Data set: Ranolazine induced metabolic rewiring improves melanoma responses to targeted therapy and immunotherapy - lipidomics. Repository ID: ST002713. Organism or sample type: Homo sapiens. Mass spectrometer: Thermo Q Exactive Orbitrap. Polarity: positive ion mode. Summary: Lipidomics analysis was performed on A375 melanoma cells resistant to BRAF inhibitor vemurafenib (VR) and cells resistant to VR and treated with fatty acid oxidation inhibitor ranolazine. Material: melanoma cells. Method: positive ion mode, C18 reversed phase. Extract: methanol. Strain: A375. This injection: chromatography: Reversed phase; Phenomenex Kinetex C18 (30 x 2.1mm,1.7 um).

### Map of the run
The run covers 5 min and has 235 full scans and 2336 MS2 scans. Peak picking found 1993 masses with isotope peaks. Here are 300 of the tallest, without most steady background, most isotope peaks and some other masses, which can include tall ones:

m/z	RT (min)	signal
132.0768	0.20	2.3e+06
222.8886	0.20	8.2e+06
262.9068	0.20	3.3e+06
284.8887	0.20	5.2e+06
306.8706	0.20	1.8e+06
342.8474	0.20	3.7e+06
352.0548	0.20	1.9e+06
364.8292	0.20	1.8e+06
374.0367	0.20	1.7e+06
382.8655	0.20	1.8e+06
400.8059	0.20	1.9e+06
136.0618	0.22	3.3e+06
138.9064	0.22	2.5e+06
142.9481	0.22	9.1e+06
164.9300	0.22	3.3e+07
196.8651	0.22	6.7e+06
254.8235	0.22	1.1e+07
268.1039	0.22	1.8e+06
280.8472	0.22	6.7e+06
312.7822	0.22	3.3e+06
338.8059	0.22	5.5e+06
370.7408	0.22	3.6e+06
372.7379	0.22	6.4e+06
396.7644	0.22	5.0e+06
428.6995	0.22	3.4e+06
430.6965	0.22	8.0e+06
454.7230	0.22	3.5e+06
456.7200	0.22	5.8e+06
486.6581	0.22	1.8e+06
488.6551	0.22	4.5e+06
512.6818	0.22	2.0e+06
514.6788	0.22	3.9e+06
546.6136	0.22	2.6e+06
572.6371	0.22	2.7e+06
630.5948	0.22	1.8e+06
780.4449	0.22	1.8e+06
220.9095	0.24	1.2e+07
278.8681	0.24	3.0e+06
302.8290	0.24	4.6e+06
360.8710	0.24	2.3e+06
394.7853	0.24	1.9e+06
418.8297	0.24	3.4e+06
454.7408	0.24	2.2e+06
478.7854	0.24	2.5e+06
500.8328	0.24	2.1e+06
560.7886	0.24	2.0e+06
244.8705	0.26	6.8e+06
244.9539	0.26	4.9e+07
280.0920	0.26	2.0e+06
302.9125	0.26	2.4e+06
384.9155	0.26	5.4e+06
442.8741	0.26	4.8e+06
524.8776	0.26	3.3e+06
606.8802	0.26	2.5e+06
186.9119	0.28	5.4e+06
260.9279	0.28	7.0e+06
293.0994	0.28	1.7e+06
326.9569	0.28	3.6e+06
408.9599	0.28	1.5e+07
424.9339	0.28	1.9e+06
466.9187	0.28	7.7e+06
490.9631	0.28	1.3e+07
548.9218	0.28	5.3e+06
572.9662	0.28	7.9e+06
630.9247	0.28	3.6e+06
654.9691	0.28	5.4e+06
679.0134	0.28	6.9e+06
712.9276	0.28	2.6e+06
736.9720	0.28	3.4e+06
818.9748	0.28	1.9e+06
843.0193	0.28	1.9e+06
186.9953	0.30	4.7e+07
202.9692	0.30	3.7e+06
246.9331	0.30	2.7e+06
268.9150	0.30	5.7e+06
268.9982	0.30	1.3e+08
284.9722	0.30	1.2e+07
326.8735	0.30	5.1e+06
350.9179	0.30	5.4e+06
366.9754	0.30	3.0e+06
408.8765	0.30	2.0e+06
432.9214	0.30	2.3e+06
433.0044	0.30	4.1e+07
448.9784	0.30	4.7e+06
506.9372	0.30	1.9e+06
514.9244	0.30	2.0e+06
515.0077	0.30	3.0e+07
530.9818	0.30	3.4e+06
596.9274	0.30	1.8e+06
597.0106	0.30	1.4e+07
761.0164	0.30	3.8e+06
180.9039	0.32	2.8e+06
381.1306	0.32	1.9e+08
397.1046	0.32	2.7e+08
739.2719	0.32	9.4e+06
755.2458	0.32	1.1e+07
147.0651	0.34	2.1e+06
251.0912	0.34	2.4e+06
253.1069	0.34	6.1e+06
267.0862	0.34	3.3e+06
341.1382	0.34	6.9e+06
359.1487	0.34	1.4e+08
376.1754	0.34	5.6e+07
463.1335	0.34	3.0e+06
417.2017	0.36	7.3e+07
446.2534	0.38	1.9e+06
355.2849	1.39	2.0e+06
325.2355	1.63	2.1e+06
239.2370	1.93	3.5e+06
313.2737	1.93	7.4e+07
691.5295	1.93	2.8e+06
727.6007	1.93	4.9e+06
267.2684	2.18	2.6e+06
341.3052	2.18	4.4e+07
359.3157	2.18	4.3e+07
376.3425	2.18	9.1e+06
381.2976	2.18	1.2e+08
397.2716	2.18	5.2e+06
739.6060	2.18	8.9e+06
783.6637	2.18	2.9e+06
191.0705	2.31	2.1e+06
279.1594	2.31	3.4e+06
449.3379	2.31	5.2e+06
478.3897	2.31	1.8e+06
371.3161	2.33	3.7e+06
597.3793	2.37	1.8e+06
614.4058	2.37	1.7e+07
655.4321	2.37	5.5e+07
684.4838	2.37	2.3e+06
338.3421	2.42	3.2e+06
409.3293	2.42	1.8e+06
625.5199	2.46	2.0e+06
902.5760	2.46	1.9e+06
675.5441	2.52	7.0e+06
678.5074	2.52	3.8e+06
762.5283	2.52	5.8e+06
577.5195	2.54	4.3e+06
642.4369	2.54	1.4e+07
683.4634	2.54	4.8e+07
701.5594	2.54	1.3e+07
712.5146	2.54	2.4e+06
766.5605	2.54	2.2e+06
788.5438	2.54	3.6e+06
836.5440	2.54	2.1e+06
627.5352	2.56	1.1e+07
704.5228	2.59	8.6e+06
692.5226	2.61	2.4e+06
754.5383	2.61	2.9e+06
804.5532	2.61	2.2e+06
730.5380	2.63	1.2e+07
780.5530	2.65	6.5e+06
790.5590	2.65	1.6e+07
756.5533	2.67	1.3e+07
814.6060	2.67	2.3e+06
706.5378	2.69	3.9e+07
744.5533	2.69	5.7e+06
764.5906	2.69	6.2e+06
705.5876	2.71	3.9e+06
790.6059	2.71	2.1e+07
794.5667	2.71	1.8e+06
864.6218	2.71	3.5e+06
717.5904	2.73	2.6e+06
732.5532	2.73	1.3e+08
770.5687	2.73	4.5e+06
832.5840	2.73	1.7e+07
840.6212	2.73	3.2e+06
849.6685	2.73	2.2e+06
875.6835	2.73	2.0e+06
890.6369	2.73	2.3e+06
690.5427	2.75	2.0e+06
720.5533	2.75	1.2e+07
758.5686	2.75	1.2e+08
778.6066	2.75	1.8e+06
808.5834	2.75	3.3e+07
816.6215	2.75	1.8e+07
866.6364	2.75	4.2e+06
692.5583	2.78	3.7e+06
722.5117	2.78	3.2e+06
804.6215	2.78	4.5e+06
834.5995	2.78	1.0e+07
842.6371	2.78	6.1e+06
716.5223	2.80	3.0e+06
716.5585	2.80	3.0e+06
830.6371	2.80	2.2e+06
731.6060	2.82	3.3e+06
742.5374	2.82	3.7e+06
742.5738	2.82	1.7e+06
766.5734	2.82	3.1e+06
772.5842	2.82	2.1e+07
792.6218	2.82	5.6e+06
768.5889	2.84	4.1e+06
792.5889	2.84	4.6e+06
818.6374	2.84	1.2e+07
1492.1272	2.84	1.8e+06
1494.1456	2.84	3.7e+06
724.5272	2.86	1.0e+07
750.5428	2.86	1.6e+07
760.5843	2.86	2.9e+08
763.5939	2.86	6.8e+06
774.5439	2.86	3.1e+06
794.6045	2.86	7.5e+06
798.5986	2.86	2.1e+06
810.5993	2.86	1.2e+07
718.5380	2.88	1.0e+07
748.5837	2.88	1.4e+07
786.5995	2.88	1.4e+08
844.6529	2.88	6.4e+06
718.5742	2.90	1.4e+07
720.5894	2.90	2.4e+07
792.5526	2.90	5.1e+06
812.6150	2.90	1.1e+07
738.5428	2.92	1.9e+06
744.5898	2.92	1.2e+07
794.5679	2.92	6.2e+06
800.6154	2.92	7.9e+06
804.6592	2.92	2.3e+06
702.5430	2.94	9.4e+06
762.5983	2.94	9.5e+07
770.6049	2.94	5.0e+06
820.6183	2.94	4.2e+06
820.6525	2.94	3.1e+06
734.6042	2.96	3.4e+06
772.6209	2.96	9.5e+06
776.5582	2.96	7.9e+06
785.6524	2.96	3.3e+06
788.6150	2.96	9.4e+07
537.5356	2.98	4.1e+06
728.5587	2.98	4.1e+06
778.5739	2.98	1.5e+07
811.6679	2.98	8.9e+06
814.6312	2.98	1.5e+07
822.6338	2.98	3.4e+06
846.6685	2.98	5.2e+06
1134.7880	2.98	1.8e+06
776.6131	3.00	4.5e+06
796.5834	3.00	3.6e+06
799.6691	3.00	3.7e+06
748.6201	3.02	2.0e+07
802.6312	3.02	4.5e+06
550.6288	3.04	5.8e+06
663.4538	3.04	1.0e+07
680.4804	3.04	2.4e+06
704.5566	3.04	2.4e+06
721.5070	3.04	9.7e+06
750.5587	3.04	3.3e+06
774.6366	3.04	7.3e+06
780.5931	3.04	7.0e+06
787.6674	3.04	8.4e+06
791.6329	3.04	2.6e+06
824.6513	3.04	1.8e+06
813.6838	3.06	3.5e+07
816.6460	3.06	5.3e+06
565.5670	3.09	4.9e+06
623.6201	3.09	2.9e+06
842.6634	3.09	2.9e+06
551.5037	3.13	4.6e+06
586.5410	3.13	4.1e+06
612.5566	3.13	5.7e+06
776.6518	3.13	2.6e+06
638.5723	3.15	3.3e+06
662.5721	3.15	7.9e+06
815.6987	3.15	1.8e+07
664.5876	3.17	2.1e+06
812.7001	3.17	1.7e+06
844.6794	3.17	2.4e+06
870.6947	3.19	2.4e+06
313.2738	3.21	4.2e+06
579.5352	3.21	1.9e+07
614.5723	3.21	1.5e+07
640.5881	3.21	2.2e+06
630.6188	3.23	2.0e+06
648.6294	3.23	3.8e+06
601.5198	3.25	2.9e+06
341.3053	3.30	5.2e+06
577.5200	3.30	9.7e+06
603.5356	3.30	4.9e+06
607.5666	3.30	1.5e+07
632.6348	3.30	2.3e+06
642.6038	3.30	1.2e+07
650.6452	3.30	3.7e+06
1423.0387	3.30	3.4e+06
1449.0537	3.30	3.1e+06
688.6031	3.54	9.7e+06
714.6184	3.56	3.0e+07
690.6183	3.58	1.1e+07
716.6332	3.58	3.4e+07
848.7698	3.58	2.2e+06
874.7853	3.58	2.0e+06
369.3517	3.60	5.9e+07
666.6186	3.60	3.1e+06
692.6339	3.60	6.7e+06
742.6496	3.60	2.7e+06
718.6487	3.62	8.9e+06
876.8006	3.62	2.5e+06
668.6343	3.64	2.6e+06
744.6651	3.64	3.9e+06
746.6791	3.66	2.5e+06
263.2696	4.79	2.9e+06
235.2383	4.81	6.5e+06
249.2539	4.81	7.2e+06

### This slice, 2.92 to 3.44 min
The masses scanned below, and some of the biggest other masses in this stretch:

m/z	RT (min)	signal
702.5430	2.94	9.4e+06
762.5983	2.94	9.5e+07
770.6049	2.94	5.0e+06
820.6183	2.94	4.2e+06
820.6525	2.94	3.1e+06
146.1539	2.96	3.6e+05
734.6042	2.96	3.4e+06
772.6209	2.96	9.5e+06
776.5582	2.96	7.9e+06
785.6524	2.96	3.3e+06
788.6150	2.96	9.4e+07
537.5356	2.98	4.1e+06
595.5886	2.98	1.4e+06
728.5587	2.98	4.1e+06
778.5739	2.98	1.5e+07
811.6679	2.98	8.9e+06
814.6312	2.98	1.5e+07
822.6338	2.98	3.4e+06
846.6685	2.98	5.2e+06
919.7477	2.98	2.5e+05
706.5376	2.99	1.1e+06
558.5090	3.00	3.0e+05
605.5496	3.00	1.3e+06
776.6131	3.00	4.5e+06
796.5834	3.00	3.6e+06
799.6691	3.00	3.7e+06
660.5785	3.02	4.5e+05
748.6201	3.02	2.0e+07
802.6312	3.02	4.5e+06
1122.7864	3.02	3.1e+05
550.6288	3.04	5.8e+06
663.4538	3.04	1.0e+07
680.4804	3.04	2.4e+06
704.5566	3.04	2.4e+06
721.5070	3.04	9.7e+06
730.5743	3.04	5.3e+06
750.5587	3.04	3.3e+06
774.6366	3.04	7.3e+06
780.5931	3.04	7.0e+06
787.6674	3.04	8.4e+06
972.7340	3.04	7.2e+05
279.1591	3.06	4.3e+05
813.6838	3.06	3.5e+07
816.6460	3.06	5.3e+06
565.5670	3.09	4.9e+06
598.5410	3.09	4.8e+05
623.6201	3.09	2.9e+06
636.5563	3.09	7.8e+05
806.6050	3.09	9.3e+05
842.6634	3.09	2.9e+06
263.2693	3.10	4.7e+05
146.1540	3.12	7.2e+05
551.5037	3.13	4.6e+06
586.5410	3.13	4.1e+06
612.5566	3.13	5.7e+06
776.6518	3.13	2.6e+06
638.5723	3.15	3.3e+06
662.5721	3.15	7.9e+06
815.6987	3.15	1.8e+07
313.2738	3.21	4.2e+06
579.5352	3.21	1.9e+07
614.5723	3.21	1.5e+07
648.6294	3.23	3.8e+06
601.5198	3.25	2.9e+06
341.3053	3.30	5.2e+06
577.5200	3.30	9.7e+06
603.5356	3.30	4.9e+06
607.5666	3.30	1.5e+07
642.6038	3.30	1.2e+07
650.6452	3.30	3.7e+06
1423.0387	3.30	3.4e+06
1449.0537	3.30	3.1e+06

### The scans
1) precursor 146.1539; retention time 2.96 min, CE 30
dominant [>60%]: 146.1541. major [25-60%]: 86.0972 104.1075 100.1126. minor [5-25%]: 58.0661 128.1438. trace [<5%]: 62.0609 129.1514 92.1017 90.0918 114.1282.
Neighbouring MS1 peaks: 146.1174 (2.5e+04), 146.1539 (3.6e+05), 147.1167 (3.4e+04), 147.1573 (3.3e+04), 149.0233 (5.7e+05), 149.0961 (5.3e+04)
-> C8H20NO+; most likely C8H19NO as [M+H]+. No structure assigned. Estimated probability 0.90. Class: Organonitrogen compounds.
Assigned peaks:
58.0661 C3H8N+ (loss of C5H12O)
62.0609 C2H8NO+ (loss of C6H12)
86.0972 C5H12N+ (loss of C3H8O)
90.0918 C4H12NO+ (loss of C4H8)
100.1126 C6H14N+ (loss of C2H6O)
104.1075 C5H14NO+ (loss of C3H6)
114.1282 C7H16N+ (loss of CH4O)
128.1438 C8H18N+ (loss of H2O)
146.1541 C8H20NO+ (precursor)
Ranked candidates for C8H19NO [M+H]+:
N-ethyl-N-propylpropan-1-amine oxide, CCC[N+]([O-])(CC)CCC: 31%
CCCC[N+](C)([O-])CCC (in silico): 6%
not listed: 63%

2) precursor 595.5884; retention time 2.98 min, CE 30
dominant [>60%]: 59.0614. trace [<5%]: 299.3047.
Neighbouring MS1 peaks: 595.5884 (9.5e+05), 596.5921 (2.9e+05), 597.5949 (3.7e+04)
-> Fragments with one fitting formula: 59.0614 C2H7N2+. Formula candidates: C36H75N4O2+, score 0.11. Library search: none.

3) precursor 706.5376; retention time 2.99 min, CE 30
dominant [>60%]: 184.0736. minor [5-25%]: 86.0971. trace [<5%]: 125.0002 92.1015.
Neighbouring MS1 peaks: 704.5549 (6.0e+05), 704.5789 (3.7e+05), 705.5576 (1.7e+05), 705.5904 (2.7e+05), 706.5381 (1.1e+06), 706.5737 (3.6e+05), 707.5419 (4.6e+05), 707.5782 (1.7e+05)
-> Lipid: PC 30:0 (C38H76NO8P, [M+H]+).
Assigned peaks:
86.0971 C5H12N+
125.0002 C2H6O4P+
184.0736 C5H15NO4P+

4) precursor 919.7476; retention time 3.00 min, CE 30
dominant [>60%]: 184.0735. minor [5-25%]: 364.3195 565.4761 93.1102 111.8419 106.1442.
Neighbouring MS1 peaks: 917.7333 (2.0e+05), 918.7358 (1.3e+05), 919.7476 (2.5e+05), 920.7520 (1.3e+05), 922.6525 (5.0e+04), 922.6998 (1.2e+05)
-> Likely the lipid PS O-45:1 (C51H100NO9P, [M+NH4]+). Estimated probability 0.82.
Assigned peaks:
184.0735 C5H15NO4P+

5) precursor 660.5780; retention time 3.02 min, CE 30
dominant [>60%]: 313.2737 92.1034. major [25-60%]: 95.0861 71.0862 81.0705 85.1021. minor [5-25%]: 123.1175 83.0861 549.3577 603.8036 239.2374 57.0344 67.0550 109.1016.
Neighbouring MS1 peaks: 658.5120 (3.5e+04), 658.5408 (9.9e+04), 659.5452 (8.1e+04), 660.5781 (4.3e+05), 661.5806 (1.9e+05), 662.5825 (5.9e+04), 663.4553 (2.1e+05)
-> C38H78NO7+; most likely C38H74O7 as [M+NH4]+. No structure assigned.

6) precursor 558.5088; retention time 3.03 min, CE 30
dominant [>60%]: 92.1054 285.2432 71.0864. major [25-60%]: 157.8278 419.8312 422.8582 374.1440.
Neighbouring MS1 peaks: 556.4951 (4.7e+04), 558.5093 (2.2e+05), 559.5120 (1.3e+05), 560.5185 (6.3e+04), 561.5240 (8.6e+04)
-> Ion formula probably C33H68NO5+. Much of the strong signal is not assigned to this ion.

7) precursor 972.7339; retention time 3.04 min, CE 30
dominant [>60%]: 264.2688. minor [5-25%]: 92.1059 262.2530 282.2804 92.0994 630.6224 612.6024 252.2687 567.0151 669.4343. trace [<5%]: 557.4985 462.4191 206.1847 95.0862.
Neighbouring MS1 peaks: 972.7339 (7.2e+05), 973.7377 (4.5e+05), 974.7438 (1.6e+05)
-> Composition C54H102NO13+; not identified further.

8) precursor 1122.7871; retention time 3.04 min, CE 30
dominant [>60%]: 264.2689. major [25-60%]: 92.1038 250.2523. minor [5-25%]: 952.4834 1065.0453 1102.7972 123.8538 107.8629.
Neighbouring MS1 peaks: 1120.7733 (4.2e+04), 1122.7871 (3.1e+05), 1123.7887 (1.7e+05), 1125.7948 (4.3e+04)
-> Ion formula probably C59H112NO18+. Much of the strong signal is not assigned to this ion.

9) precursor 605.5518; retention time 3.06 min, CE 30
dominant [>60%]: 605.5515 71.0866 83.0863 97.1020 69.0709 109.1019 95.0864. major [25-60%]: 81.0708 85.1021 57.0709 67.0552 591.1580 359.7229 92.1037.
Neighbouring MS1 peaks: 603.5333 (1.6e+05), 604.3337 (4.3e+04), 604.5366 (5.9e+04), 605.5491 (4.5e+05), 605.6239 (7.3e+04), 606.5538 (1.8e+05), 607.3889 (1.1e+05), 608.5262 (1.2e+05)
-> Ion formula probably C39H73O4+. Estimated probability 0.84.
Assigned peaks:
57.0709 C4H9+
67.0552 C5H7+
69.0709 C5H9+
71.0866 C5H11+
81.0708 C6H9+
83.0863 C6H11+
85.1021 C6H13+
95.0864 C7H11+
97.1020 C7H13+
109.1019 C8H13+
605.5515 C39H73O4+ (precursor)

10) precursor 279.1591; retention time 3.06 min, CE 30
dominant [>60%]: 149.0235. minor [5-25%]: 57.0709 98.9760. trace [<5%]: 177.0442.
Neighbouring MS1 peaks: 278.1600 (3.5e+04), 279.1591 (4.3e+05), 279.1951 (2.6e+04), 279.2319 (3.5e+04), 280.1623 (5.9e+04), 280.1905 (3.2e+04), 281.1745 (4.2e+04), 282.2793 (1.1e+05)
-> [M+H]+ of C16H22O4; best candidate, uncertain: MEHP, CCCCC(CC)COC(=O)c1ccccc1C(=O)O. Estimated probability 0.55.
Assigned peaks:
57.0709 C4H9+
149.0235 C8H5O3+
Ranked candidates for C16H22O4 [M+H]+:
MEHP, CCCCC(CC)COC(=O)c1ccccc1C(=O)O: 55%
Dibutyl phthalate, CCCCOC(=O)c1ccccc1C(=O)OCCCC: 8%
Octyl hydrogen phthalate, CCCCCCCCOC(=O)c1ccccc1C(=O)O: 6%
Diisobutyl phthalate, CC(C)COC(=O)c1ccccc1C(=O)OCC(C)C: 4%
not listed: 27%

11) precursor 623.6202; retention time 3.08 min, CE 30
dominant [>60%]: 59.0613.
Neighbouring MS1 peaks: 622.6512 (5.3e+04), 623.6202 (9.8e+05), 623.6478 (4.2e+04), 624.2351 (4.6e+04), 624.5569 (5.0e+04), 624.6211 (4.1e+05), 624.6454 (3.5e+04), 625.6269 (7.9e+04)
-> Fragments with one fitting formula: 59.0613 C2H7N2+. Formula candidates: C38H79N4O2+, score 0.32. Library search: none.

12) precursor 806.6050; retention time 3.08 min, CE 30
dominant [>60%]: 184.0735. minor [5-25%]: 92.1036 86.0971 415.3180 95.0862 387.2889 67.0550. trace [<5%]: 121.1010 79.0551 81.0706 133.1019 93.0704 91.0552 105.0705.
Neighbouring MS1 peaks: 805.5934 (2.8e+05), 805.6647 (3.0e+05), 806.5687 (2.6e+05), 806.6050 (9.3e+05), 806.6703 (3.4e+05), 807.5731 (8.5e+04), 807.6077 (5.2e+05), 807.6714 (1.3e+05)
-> Ion formula probably C47H85NO7P+. Estimated probability 0.61.
Assigned peaks:
67.0550 C5H7+
79.0551 C6H7+
81.0706 C6H9+
86.0971 C5H12N+
95.0862 C7H11+
121.1010 C9H13+
133.1019 C10H13+
184.0735 C5H15NO4P+

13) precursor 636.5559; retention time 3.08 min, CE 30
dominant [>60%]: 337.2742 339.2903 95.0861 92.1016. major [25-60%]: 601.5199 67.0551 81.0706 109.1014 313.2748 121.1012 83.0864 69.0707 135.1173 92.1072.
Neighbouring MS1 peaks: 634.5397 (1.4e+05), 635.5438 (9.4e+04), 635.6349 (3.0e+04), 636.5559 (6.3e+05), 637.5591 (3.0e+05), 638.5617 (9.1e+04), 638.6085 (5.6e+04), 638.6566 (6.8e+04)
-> [M+NH4]+ of DG 36:3, C39H70O5 (rule-based lipid annotation).
Assigned peaks:
67.0551 C5H7+
69.0707 C5H9+
81.0706 C6H9+
83.0864 C6H11+
95.0861 C7H11+
109.1014 C8H13+
121.1012 C9H13+
135.1173 C10H15+
313.2748 C19H37O3+
339.2903 C21H39O3+

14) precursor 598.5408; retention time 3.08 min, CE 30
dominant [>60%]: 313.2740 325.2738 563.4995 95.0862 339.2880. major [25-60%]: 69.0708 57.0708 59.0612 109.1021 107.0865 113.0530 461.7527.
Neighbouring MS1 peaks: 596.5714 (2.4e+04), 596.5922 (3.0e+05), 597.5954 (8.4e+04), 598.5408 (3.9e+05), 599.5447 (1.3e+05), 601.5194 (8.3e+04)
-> Composition C36H72NO5+; not identified further.

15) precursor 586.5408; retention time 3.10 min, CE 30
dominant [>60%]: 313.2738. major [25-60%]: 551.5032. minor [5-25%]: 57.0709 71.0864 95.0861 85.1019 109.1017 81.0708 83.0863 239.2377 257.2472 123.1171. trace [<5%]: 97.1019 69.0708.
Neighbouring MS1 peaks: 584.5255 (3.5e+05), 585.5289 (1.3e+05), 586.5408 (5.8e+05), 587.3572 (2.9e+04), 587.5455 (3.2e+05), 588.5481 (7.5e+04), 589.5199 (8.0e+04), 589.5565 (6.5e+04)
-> diacylglycerol; DG 16:0_16:0; C35H68O5; [M+NH4]+.
Assigned peaks:
57.0709 C4H9+
69.0708 C5H9+
71.0864 C5H11+
81.0708 C6H9+
83.0863 C6H11+
85.1019 C6H13+
95.0861 C7H11+
97.1019 C7H13+
109.1017 C8H13+
123.1171 C9H15+
239.2377 C16H31O+

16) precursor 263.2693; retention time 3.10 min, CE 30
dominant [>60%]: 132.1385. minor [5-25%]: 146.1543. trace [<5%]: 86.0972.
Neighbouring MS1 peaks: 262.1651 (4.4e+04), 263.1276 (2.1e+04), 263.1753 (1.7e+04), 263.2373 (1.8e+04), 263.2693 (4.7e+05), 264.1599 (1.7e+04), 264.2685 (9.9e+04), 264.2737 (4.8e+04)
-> Ion formula probably C14H35N2O2+. A better scan would help confirm this. Estimated probability 0.82.
Assigned peaks:
86.0972 C5H12N+
132.1385 C7H18NO+
146.1543 C8H20NO+

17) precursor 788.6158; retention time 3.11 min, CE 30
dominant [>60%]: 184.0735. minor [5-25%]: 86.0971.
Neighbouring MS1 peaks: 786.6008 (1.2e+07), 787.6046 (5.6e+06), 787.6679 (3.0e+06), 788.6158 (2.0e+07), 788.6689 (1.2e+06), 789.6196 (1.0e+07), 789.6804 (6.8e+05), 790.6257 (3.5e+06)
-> Lipid: PC 36:1 (C44H86NO8P, [M+H]+).
Assigned peaks:
86.0971 C5H12N+
184.0735 C5H15NO4P+

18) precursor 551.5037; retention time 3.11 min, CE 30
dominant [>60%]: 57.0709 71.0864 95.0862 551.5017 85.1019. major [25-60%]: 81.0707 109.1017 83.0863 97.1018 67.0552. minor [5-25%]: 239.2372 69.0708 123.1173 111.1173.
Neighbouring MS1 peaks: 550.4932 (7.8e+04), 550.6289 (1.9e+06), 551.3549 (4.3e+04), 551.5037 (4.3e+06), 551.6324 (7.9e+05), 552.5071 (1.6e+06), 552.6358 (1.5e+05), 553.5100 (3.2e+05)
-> Comes out with scan 15, and together they fit one molecule, C35H68O5, as [M+NH4]+ there and [M+H-H2O]+ here. From this scan alone: Fragments with one fitting formula: 123.1173 C9H15+, 111.1173 C8H15+, 109.1017 C8H13+, 97.1018 C7H13+, 95.0862 C7H11+, 85.1019 C6H13+, 83.0863 C6H11+, 81.0707 C6H9+, 71.0864 C5H11+, 69.0708 C5H9+, 67.0552 C5H7+. No formula scored well. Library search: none.

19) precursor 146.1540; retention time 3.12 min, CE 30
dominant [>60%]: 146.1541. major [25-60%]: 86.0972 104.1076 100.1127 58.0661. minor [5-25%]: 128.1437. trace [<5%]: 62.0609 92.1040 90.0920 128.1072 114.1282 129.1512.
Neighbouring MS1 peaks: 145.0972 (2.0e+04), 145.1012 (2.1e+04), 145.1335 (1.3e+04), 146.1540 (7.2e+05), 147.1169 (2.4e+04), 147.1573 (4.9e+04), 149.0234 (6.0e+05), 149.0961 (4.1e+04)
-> C8H20NO+; most likely C8H19NO as [M+H]+. No structure assigned. Estimated probability 0.90.
Assigned peaks:
58.0661 C3H8N+ (loss of C5H12O)
62.0609 C2H8NO+ (loss of C6H12)
86.0972 C5H12N+ (loss of C3H8O)
90.0920 C4H12NO+ (loss of C4H8)
100.1127 C6H14N+ (loss of C2H6O)
104.1076 C5H14NO+ (loss of C3H6)
128.1437 C8H18N+ (loss of H2O)
146.1541 C8H20NO+ (precursor)
Ranked candidates for C8H19NO [M+H]+:
N-ethyl-N-propylpropan-1-amine oxide, CCC[N+]([O-])(CC)CCC: 31%
CCCC[N+](C)([O-])CCC (in silico): 6%
not listed: 63%

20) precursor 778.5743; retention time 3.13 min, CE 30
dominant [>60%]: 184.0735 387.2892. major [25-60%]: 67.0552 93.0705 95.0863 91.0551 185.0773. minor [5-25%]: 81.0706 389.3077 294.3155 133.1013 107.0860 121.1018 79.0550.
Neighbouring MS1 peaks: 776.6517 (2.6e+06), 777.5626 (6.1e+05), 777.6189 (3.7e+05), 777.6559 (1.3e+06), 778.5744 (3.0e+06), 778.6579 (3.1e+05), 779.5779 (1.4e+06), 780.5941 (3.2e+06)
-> Composition C45H81NO7P+; not identified further. Estimated probability 1.00.
Assigned peaks:
67.0552 C5H7+
79.0550 C6H7+
81.0706 C6H9+
91.0551 C7H7+
93.0705 C7H9+
95.0863 C7H11+
107.0860 C8H11+
121.1018 C9H13+
133.1013 C10H13+
184.0735 C5H15NO4P+
389.3077 C25H41O3+

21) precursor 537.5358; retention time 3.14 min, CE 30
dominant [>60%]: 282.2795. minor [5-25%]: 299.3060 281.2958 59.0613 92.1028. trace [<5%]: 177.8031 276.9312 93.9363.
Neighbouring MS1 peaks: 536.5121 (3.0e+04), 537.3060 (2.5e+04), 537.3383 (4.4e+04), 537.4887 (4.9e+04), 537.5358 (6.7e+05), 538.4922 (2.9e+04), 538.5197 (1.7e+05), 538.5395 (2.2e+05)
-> Composition C34H69N2O2+; not identified further.

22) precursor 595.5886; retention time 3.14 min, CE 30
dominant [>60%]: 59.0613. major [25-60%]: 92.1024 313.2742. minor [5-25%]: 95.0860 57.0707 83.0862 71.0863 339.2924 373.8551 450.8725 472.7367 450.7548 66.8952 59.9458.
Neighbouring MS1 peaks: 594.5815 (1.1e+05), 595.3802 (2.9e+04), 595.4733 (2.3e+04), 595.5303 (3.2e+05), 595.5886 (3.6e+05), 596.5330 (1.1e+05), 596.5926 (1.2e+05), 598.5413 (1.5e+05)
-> Fragments with one fitting formula: 95.0860 C7H11+, 83.0862 C6H11+, 71.0863 C5H11+, 59.0613 C2H7N2+, 57.0707 C4H9+. No formula scored well. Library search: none. The spectrum may be mixed.

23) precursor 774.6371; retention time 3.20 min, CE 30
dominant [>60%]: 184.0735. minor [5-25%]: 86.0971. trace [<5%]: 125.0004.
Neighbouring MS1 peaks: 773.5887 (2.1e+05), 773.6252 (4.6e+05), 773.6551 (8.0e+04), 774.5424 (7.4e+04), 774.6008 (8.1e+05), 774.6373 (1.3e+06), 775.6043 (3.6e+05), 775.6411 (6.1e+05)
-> Level 3: PC O-36:1 | C44H88NO7P | [M+H]+.
Assigned peaks:
86.0971 C5H12N+
184.0735 C5H15NO4P+

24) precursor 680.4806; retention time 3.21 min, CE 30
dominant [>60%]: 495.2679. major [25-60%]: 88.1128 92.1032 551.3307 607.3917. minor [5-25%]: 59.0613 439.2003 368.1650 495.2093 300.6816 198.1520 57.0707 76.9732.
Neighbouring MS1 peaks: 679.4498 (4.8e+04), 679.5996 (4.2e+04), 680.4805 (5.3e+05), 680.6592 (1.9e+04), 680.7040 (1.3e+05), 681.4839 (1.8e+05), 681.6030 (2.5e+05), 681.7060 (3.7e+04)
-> Composition C42H67NO4P+; not identified further. Another ion of the same compound would help confirm this. Estimated probability 0.96.
Assigned peaks:
57.0707 C4H9+
495.2679 C30H40O4P+
551.3307 C34H48O4P+

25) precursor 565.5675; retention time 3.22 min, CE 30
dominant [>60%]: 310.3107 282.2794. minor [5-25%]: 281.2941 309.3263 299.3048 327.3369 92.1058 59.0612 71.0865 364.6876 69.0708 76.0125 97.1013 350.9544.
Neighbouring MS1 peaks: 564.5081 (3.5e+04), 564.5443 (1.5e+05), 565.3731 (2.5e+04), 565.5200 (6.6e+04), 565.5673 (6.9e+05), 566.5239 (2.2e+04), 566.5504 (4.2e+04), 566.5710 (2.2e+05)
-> Ion formula probably C36H73N2O2+. Another ion of the same compound would help confirm this.

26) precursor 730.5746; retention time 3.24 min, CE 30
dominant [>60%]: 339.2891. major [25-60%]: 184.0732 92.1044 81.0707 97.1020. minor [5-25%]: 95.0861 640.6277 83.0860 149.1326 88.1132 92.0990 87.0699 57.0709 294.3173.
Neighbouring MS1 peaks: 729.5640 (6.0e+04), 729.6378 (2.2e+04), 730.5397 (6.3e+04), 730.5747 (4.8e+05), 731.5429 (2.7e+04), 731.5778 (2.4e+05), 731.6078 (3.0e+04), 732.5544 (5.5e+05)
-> Composition C41H81NO7P+; not identified further.

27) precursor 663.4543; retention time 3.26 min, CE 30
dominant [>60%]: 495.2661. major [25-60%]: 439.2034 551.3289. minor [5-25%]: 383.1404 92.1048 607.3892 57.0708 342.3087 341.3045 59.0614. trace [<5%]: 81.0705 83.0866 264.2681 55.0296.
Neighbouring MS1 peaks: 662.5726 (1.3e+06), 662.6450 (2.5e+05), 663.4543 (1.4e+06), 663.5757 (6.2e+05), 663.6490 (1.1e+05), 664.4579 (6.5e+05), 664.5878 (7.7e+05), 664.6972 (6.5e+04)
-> Composition C42H64O4P+; not identified further. A better scan would help confirm this.

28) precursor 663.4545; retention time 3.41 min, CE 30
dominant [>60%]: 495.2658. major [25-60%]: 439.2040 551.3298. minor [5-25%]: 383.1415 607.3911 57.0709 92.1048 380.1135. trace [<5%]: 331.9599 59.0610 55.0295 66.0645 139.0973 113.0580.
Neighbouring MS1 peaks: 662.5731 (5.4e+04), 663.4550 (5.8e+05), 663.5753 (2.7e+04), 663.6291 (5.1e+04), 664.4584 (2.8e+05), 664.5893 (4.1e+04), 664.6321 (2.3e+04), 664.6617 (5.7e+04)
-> Tris(2,4-di-tert-butylphenyl)phosphate, C42H63O4P, [M+H]+, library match (level 2). SMILES CC(C)(C)c1ccc(OP(=O)(Oc2ccc(C(C)(C)C)cc2C(C)(C)C)Oc2ccc(C(C)(C)C)cc2C(C)(C)C)c(C(C)(C)C)c1 Isomers are not excluded.
Assigned peaks:
383.1415 C22H24O4P+
439.2040 C26H32O4P+
551.3298 C34H48O4P+

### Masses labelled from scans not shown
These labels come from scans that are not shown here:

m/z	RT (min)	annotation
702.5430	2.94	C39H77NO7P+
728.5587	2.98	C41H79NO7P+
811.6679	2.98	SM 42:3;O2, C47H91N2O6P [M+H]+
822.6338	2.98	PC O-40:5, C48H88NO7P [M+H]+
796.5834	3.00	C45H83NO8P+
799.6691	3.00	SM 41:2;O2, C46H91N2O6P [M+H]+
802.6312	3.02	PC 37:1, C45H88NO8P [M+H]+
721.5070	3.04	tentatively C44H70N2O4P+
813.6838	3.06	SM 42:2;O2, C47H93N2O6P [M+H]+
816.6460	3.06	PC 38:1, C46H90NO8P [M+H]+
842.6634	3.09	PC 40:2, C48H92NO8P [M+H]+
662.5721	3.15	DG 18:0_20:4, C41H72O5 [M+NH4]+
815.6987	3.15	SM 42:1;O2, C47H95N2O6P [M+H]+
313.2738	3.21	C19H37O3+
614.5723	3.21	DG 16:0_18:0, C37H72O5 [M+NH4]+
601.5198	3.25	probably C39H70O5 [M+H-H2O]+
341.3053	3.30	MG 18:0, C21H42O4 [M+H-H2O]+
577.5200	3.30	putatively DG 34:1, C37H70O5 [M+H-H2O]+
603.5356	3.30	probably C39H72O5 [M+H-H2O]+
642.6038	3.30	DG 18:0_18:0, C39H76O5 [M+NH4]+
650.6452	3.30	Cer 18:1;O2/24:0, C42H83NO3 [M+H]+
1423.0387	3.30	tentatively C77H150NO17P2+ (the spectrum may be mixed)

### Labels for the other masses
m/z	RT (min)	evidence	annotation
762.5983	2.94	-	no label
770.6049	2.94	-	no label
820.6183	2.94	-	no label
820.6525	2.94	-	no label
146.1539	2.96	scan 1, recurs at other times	probably C8H19NO [M+H]+ (perhaps background, or a peak's tail)
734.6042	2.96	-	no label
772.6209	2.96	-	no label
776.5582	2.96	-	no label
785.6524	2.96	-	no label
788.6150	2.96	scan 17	PC 36:1, C44H86NO8P [M+H]+
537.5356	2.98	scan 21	probably C34H69N2O2+
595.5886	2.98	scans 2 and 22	no label
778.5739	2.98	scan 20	C45H81NO7P+
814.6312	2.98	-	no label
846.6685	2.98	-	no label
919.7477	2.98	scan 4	likely PS O-45:1, C51H100NO9P [M+NH4]+
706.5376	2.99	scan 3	PC 30:0, C38H76NO8P [M+H]+
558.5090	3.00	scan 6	tentatively C33H68NO5+ (the spectrum may be mixed)
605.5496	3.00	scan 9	tentatively C39H73O4+
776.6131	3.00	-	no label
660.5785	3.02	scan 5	probably C38H74O7 [M+NH4]+
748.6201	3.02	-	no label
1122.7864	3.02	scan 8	tentatively C59H112NO18+ (the spectrum may be mixed)
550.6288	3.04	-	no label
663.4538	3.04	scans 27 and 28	putatively Tris(2,4-di-tert-butylphenyl)phosphate, C42H63O4P [M+H]+, usually a lab contaminant
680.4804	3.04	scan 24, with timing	probably [M+NH4]+ of the molecule that gives 663.4538 (putatively Tris(2,4-di-tert-butylphenyl)phosphate), usually a lab contaminant
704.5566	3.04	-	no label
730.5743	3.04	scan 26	probably C41H81NO7P+
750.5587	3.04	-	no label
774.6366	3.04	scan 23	PC O-36:1, C44H88NO7P [M+H]+
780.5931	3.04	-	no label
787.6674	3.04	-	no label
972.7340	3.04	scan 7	probably C54H102NO13+
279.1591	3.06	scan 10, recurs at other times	tentatively MEHP, C16H22O4 [M+H]+, usually a lab contaminant (perhaps background, or a peak's tail)
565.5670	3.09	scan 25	tentatively C36H73N2O2+
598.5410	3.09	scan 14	probably C36H72NO5+
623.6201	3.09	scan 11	no label
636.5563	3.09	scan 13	DG 36:3, C39H70O5 [M+NH4]+
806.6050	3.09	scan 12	tentatively C47H85NO7P+
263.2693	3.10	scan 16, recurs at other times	tentatively C14H35N2O2+ (perhaps background, or a peak's tail)
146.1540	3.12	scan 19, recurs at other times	probably C8H19NO [M+H]+ (perhaps background, or a peak's tail)
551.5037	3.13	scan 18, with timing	probably [M+H-H2O]+ of the molecule that gives 586.5410 (DG 16:0_16:0)
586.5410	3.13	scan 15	DG 16:0_16:0, C35H68O5 [M+NH4]+
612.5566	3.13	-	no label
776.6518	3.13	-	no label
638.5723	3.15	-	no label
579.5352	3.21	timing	probably [M+H-H2O]+ of the molecule that gives 614.5723 (DG 16:0_18:0)
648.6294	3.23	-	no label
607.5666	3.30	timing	probably [M+H-H2O]+ of the molecule that gives 642.6038 (DG 18:0_18:0)
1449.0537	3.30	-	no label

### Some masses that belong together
- At 3.04 min, 2 masses probably come from one molecule, putatively Tris(2,4-di-tert-butylphenyl)phosphate (C42H63O4P), usually a lab contaminant: 663.4538 [M+H]+ and 680.4804 [M+NH4]+.
- At 3.13 min, 2 masses probably come from one molecule, DG 16:0_16:0 (C35H68O5): 586.5410 [M+NH4]+ and 551.5037 [M+H-H2O]+.
- At 3.21 min, 2 masses probably come from one molecule, DG 16:0_18:0 (C37H72O5): 614.5723 [M+NH4]+ and 579.5352 [M+H-H2O]+.
- At 3.30 min, 2 masses probably come from one molecule, DG 18:0_18:0 (C39H76O5): 642.6038 [M+NH4]+ and 607.5666 [M+H-H2O]+.